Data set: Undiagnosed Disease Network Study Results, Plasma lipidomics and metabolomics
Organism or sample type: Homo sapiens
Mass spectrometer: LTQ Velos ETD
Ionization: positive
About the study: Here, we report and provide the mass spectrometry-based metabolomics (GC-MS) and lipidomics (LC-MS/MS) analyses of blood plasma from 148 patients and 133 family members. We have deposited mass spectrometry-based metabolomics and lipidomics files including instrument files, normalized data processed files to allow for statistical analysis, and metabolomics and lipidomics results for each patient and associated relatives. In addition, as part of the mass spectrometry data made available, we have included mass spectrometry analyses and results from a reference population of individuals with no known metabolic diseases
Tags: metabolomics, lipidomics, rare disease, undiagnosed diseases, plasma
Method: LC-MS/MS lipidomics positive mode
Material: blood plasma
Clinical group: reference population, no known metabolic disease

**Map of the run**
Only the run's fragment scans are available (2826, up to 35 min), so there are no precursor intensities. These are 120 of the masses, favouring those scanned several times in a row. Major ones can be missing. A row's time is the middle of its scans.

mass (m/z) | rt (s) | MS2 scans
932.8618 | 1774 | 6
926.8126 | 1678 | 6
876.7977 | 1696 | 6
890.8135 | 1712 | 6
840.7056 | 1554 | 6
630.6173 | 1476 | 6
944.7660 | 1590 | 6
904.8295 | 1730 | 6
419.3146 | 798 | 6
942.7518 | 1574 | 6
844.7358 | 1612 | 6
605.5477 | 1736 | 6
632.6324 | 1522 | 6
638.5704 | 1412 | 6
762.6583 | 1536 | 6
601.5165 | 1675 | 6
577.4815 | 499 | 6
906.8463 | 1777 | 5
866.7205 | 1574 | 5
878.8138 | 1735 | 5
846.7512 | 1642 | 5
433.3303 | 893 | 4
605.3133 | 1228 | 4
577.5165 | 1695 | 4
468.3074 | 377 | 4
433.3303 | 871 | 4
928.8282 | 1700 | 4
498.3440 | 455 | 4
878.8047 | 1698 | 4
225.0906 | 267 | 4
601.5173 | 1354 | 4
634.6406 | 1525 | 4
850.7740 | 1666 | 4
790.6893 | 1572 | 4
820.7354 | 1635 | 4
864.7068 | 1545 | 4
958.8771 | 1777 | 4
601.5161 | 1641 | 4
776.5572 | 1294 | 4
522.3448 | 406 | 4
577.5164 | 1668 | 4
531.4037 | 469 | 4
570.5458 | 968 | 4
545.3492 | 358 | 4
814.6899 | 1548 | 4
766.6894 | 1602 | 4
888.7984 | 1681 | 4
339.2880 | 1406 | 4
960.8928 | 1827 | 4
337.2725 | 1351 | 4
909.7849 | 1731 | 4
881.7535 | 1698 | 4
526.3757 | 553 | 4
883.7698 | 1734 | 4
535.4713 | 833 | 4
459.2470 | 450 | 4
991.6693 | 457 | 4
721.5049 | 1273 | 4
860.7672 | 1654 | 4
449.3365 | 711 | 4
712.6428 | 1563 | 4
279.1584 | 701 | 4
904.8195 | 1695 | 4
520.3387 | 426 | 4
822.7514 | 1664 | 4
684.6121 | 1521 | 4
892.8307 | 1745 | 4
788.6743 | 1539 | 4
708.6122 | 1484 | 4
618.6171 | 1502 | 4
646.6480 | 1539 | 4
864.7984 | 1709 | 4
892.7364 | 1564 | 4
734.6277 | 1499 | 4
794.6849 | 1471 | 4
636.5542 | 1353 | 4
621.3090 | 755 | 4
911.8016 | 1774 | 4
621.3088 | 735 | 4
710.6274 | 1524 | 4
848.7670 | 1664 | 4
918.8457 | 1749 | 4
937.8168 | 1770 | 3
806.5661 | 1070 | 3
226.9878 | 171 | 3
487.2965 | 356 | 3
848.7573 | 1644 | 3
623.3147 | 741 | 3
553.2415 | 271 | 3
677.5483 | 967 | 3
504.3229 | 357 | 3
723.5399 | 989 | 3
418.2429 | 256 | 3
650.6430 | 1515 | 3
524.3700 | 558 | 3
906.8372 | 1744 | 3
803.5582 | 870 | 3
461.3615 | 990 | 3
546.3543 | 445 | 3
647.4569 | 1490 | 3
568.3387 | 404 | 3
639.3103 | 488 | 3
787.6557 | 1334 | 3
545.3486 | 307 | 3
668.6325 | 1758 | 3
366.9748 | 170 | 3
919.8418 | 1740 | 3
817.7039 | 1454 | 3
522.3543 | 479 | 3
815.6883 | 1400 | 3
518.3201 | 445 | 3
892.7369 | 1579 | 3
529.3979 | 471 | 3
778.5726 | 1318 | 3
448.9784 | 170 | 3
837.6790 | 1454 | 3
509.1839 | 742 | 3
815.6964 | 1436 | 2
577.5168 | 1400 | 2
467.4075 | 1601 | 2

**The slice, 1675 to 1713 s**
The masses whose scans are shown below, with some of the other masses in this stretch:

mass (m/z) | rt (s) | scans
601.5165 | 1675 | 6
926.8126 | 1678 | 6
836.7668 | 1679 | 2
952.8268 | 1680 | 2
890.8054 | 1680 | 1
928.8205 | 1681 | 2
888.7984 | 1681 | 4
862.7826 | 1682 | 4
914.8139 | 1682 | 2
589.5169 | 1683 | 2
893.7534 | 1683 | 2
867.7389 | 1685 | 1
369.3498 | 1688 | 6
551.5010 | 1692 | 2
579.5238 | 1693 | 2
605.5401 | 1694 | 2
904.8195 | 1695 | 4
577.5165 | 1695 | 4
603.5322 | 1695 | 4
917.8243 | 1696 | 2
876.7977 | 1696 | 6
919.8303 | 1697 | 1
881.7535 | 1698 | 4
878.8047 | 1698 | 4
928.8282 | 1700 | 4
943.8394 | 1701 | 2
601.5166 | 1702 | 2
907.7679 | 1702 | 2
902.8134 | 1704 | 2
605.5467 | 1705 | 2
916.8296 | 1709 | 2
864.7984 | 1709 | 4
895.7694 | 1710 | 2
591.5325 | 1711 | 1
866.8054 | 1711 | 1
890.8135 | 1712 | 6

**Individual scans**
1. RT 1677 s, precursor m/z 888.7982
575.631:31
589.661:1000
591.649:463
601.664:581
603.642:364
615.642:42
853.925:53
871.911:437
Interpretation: Tentative composition C56H106NO6+.
Peaks:
- m/z 615.642 C43H83O+
- m/z 603.642 C42H83O+
- m/z 601.664 C43H85+
- m/z 589.661 C42H85+

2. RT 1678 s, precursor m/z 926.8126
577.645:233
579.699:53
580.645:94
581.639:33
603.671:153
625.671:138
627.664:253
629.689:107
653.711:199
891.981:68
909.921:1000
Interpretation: Tentative composition C59H108NO6+.

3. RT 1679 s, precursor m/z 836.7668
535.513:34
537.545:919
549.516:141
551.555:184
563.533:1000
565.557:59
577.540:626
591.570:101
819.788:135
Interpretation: Tentative composition C52H102NO6+. Likely class: Glycerolipids. A better scan would help confirm this.
Peaks:
- m/z 591.570 C39H75O3+

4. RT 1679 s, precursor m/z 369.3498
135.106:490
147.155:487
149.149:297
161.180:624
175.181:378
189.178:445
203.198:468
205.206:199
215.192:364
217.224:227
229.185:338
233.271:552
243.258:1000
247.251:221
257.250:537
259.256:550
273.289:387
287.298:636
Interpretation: Tentative composition C27H45+. A better scan would help confirm this. Some main peaks are unassigned, so the spectrum may be mixed.

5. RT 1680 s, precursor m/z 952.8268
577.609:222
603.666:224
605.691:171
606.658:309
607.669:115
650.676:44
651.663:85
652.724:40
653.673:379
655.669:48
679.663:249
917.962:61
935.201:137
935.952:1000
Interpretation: Ion formula C61H110NO6+; adduct and structure open. A better scan would help confirm this.

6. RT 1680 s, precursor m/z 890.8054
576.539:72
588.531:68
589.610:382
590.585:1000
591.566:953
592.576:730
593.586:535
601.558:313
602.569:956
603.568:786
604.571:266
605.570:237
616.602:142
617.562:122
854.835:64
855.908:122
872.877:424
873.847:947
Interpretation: Tentative composition C56H106NO6+. What was isolated is the M+2 isotope of that ion.

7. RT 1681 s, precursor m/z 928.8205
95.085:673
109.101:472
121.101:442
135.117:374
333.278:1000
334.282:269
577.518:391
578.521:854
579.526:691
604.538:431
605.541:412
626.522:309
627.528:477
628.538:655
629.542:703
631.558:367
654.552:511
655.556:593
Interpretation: Tentative composition C59H108NO6+. What was isolated is the M+2 isotope of that ion.

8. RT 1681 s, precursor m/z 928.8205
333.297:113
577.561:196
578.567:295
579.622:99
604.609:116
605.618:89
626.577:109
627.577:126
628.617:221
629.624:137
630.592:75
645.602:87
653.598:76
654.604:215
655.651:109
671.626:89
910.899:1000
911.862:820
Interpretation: Ion formula C59H108NO6+; adduct and structure open. What was isolated is the M+2 isotope of that ion.

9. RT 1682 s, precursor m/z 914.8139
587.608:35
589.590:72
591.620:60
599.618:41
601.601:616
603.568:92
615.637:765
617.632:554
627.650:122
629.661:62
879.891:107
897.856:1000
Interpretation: Tentative composition C58H108NO6+.

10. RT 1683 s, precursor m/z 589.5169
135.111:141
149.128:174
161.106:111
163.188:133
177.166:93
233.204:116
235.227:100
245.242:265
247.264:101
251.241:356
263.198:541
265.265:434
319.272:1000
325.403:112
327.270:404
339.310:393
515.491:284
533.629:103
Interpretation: Ion formula C38H69O4+; adduct and structure open. A better scan would help confirm this. Some main peaks are unassigned, so the spectrum may be mixed.

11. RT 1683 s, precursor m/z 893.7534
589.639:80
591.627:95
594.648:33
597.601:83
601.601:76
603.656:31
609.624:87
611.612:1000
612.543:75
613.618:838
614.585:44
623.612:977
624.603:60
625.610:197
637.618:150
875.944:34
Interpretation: C56H102NaO6+; most likely C56H102O6 as [M+Na]+. No structure assigned. Likely class: Glycerolipids. A better scan would help confirm this.
Peaks:
- m/z 625.610 C40H81O4+
- m/z 611.612 C43H79O+

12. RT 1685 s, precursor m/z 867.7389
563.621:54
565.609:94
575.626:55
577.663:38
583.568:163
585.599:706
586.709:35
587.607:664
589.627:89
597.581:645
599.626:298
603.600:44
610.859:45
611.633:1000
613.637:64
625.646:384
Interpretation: Tentative composition C54H100NaO6+.
Peaks:
- m/z 625.646 C41H85O3+
- m/z 611.633 C40H83O3+
- m/z 597.581 C38H77O4+
- m/z 589.627 C41H81O+
- m/z 587.607 C39H80NaO+

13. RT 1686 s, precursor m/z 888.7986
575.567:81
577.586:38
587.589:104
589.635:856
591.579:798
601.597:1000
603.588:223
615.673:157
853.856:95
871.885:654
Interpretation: Comes out with scan 11, and the two masses fit one molecule, C56H102O6, as [M+Na]+ there and [M+NH4]+ here. The ion is then C56H106NO6+.

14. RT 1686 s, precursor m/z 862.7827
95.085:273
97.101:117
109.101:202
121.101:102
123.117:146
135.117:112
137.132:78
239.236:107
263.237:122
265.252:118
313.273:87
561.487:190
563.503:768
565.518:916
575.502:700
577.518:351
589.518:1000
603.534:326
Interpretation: [M+NH4]+ of TG 51:2, C54H100O6 (rule-based lipid annotation).
Peaks:
- m/z 603.534 C39H71O4+
- m/z 589.518 C38H69O4+
- m/z 577.518 C37H69O4+
- m/z 575.502 C37H67O4+
- m/z 565.518 C36H69O4+
- m/z 563.503 C36H67O4+
- m/z 561.487 C36H65O4+
- m/z 313.273 C19H37O3+
- m/z 265.252 C18H33O+
- m/z 263.237 C18H31O+
- m/z 239.236 C16H31O+
- m/z 137.132 C10H17+
- m/z 135.117 C10H15+
- m/z 123.117 C9H15+
- m/z 121.101 C9H13+
- m/z 109.101 C8H13+
- m/z 97.101 C7H13+
- m/z 95.085 C7H11+

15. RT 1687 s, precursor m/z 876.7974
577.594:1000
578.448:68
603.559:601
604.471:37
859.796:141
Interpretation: Ion formula C55H106NO6+; adduct and structure open. A better scan would help confirm this.

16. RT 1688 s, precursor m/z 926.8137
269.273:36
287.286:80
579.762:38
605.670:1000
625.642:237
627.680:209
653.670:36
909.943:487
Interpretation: Tentative composition C59H108NO6+.

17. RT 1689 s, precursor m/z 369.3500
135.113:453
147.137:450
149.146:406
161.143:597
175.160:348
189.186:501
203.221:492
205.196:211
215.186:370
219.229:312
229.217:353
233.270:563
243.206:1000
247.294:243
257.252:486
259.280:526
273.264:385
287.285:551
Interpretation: Tentative composition C27H45+. A better scan would help confirm this. Some main peaks are unassigned, so the spectrum may be mixed.

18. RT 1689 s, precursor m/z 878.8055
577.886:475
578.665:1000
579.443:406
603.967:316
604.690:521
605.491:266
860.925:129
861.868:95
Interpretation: Tentative composition C55H106NO6+. What was isolated is the M+2 isotope of that ion.

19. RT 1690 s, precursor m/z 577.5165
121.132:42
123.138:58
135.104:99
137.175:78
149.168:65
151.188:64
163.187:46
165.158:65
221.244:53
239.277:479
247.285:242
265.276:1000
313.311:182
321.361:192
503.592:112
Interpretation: Ion formula C37H69O4+; adduct and structure open. A better scan would help confirm this.

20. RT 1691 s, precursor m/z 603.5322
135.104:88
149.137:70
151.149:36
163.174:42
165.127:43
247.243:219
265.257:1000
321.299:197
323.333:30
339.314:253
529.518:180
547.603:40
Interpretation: Tentative composition C39H71O4+.

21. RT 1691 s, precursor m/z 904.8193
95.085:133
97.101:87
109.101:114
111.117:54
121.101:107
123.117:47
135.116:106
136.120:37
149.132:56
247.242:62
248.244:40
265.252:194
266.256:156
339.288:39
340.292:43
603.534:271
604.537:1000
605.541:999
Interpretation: Ion formula C57H108NO6+; adduct and structure open. What was isolated is the M+2 isotope of that ion.

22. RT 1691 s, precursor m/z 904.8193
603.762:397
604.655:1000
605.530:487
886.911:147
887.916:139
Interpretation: Tentative composition C57H108NO6+. What was isolated is the M+2 isotope of that ion.

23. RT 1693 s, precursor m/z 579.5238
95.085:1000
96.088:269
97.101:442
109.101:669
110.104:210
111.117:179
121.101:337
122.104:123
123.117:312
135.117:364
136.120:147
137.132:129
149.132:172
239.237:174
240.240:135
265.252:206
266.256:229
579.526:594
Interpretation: By mass alone: 149.132 C11H17+, 137.132 C10H17+, 135.117 C10H15+, 123.117 C9H15+, 121.101 C9H13+, 111.117 C8H15+, 109.101 C8H13+, 97.101 C7H13+, 95.085 C7H11+. Formula candidates: C39H67N2O+ 0.12.

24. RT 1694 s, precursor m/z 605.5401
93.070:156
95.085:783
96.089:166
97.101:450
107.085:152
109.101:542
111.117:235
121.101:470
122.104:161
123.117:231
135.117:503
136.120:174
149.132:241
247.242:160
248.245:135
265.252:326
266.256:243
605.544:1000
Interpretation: By mass alone: 149.132 C11H17+, 135.117 C10H15+, 123.117 C9H15+, 121.101 C9H13+, 111.117 C8H15+, 109.101 C8H13+, 107.085 C8H11+, 97.101 C7H13+, 95.085 C7H11+, 93.070 C7H9+.

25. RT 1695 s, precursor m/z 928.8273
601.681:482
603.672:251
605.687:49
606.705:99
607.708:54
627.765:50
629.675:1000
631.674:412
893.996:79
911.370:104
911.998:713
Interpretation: Tentative composition C59H110NO6+. A better scan would help confirm this.

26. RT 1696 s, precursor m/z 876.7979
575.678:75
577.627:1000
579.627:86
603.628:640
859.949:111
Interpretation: Ion formula C55H106NO6+; adduct and structure open. Likely class: Glycerolipids. A better scan would help confirm this.
Peaks:
- m/z 577.627 C40H81O+

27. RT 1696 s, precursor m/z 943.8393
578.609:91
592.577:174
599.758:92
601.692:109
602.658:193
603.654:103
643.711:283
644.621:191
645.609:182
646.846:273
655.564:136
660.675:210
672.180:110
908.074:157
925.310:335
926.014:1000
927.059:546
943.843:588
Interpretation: Tentative composition C59H111N2O6+. This ion alone may not settle the call.

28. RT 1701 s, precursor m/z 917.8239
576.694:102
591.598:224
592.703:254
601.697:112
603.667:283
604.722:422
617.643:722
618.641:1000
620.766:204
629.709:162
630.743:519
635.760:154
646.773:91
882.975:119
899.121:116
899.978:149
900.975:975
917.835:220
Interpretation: Tentative composition C57H109N2O6+. This ion alone may not settle the call.

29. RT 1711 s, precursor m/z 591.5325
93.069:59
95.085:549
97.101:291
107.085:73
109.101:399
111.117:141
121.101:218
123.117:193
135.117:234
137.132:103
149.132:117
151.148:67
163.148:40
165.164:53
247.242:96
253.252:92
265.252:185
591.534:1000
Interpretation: Ion formula C38H71O4+; adduct and structure open. Likely class: Glycerolipids.
Peaks:
- m/z 591.534 precursor
- m/z 265.252 C18H33O+
- m/z 253.252 C17H33O+
- m/z 247.242 C18H31+
- m/z 165.164 C12H21+
- m/z 163.148 C12H19+
- m/z 151.148 C11H19+
- m/z 149.132 C11H17+
- m/z 137.132 C10H17+
- m/z 135.117 C10H15+
- m/z 123.117 C9H15+
- m/z 121.101 C9H13+
- m/z 111.117 C8H15+
- m/z 109.101 C8H13+
- m/z 107.085 C8H11+
- m/z 97.101 C7H13+
- m/z 95.085 C7H11+
- m/z 93.069 C7H9+

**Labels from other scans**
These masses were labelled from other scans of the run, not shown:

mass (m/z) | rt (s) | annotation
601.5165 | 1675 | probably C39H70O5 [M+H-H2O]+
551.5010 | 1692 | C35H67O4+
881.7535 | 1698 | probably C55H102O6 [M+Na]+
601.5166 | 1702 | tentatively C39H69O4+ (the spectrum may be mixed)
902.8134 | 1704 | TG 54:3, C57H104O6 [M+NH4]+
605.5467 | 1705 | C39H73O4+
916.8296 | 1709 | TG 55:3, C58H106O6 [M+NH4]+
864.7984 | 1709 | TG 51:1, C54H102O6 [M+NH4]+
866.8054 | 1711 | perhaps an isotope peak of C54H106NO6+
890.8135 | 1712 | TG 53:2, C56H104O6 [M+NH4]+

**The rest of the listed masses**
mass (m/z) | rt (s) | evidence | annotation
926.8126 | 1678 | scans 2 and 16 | tentatively C59H108NO6+
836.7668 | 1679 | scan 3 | tentatively C52H102NO6+
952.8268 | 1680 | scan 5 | probably C61H110NO6+
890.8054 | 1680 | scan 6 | perhaps an isotope peak of C56H106NO6+
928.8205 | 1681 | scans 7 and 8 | perhaps an isotope peak of C59H108NO6+
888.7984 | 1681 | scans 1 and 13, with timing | probably [M+NH4]+ of the molecule that gives 893.7534 (C56H102O6)
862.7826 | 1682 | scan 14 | TG 51:2, C54H100O6 [M+NH4]+
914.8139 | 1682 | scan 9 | tentatively C58H108NO6+
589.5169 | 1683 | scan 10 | probably C38H69O4+ (the spectrum may be mixed)
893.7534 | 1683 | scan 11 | probably C56H102O6 [M+Na]+
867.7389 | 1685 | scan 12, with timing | probably [M+Na]+ of the molecule that gives 862.7826 (TG 51:2)
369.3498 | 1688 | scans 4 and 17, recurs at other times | tentatively C27H45+ (the spectrum may be mixed) (perhaps background, or a peak's tail)
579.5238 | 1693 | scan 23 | unknown
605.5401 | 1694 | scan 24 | unknown
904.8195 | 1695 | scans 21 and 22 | perhaps an isotope peak of C57H108NO6+
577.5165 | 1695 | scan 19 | probably C37H69O4+
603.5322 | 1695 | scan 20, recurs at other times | tentatively C39H71O4+ (perhaps background, or a peak's tail)
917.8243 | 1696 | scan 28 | tentatively C57H109N2O6+
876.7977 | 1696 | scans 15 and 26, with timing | probably [M+NH4]+ of the molecule that gives 881.7535 (C55H102O6)
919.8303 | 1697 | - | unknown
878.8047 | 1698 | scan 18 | perhaps an isotope peak of C55H106NO6+
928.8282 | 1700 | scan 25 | tentatively C59H110NO6+
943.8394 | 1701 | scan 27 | tentatively C59H111N2O6+
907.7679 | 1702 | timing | probably [M+Na]+ of the molecule that gives 902.8134 (TG 54:3)
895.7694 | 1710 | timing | probably [M+Na]+ of the molecule that gives 890.8135 (TG 53:2)
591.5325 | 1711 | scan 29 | C38H71O4+

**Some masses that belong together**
- At 1682 s, 2 masses probably come from one molecule, TG 51:2 (C54H100O6): 862.7826 [M+NH4]+ and 867.7389 [M+Na]+.
- At 1683 s, 2 masses probably come from one molecule, C56H102O6: 893.7534 [M+Na]+ and 888.7984 [M+NH4]+.
- At 1698 s, 2 masses probably come from one molecule, C55H102O6: 881.7535 [M+Na]+ and 876.7977 [M+NH4]+.
- At 1704 s, 2 masses probably come from one molecule, TG 54:3 (C57H104O6): 902.8134 [M+NH4]+ and 907.7679 [M+Na]+.
- At 1712 s, 2 masses probably come from one molecule, TG 53:2 (C56H104O6): 890.8135 [M+NH4]+ and 895.7694 [M+Na]+.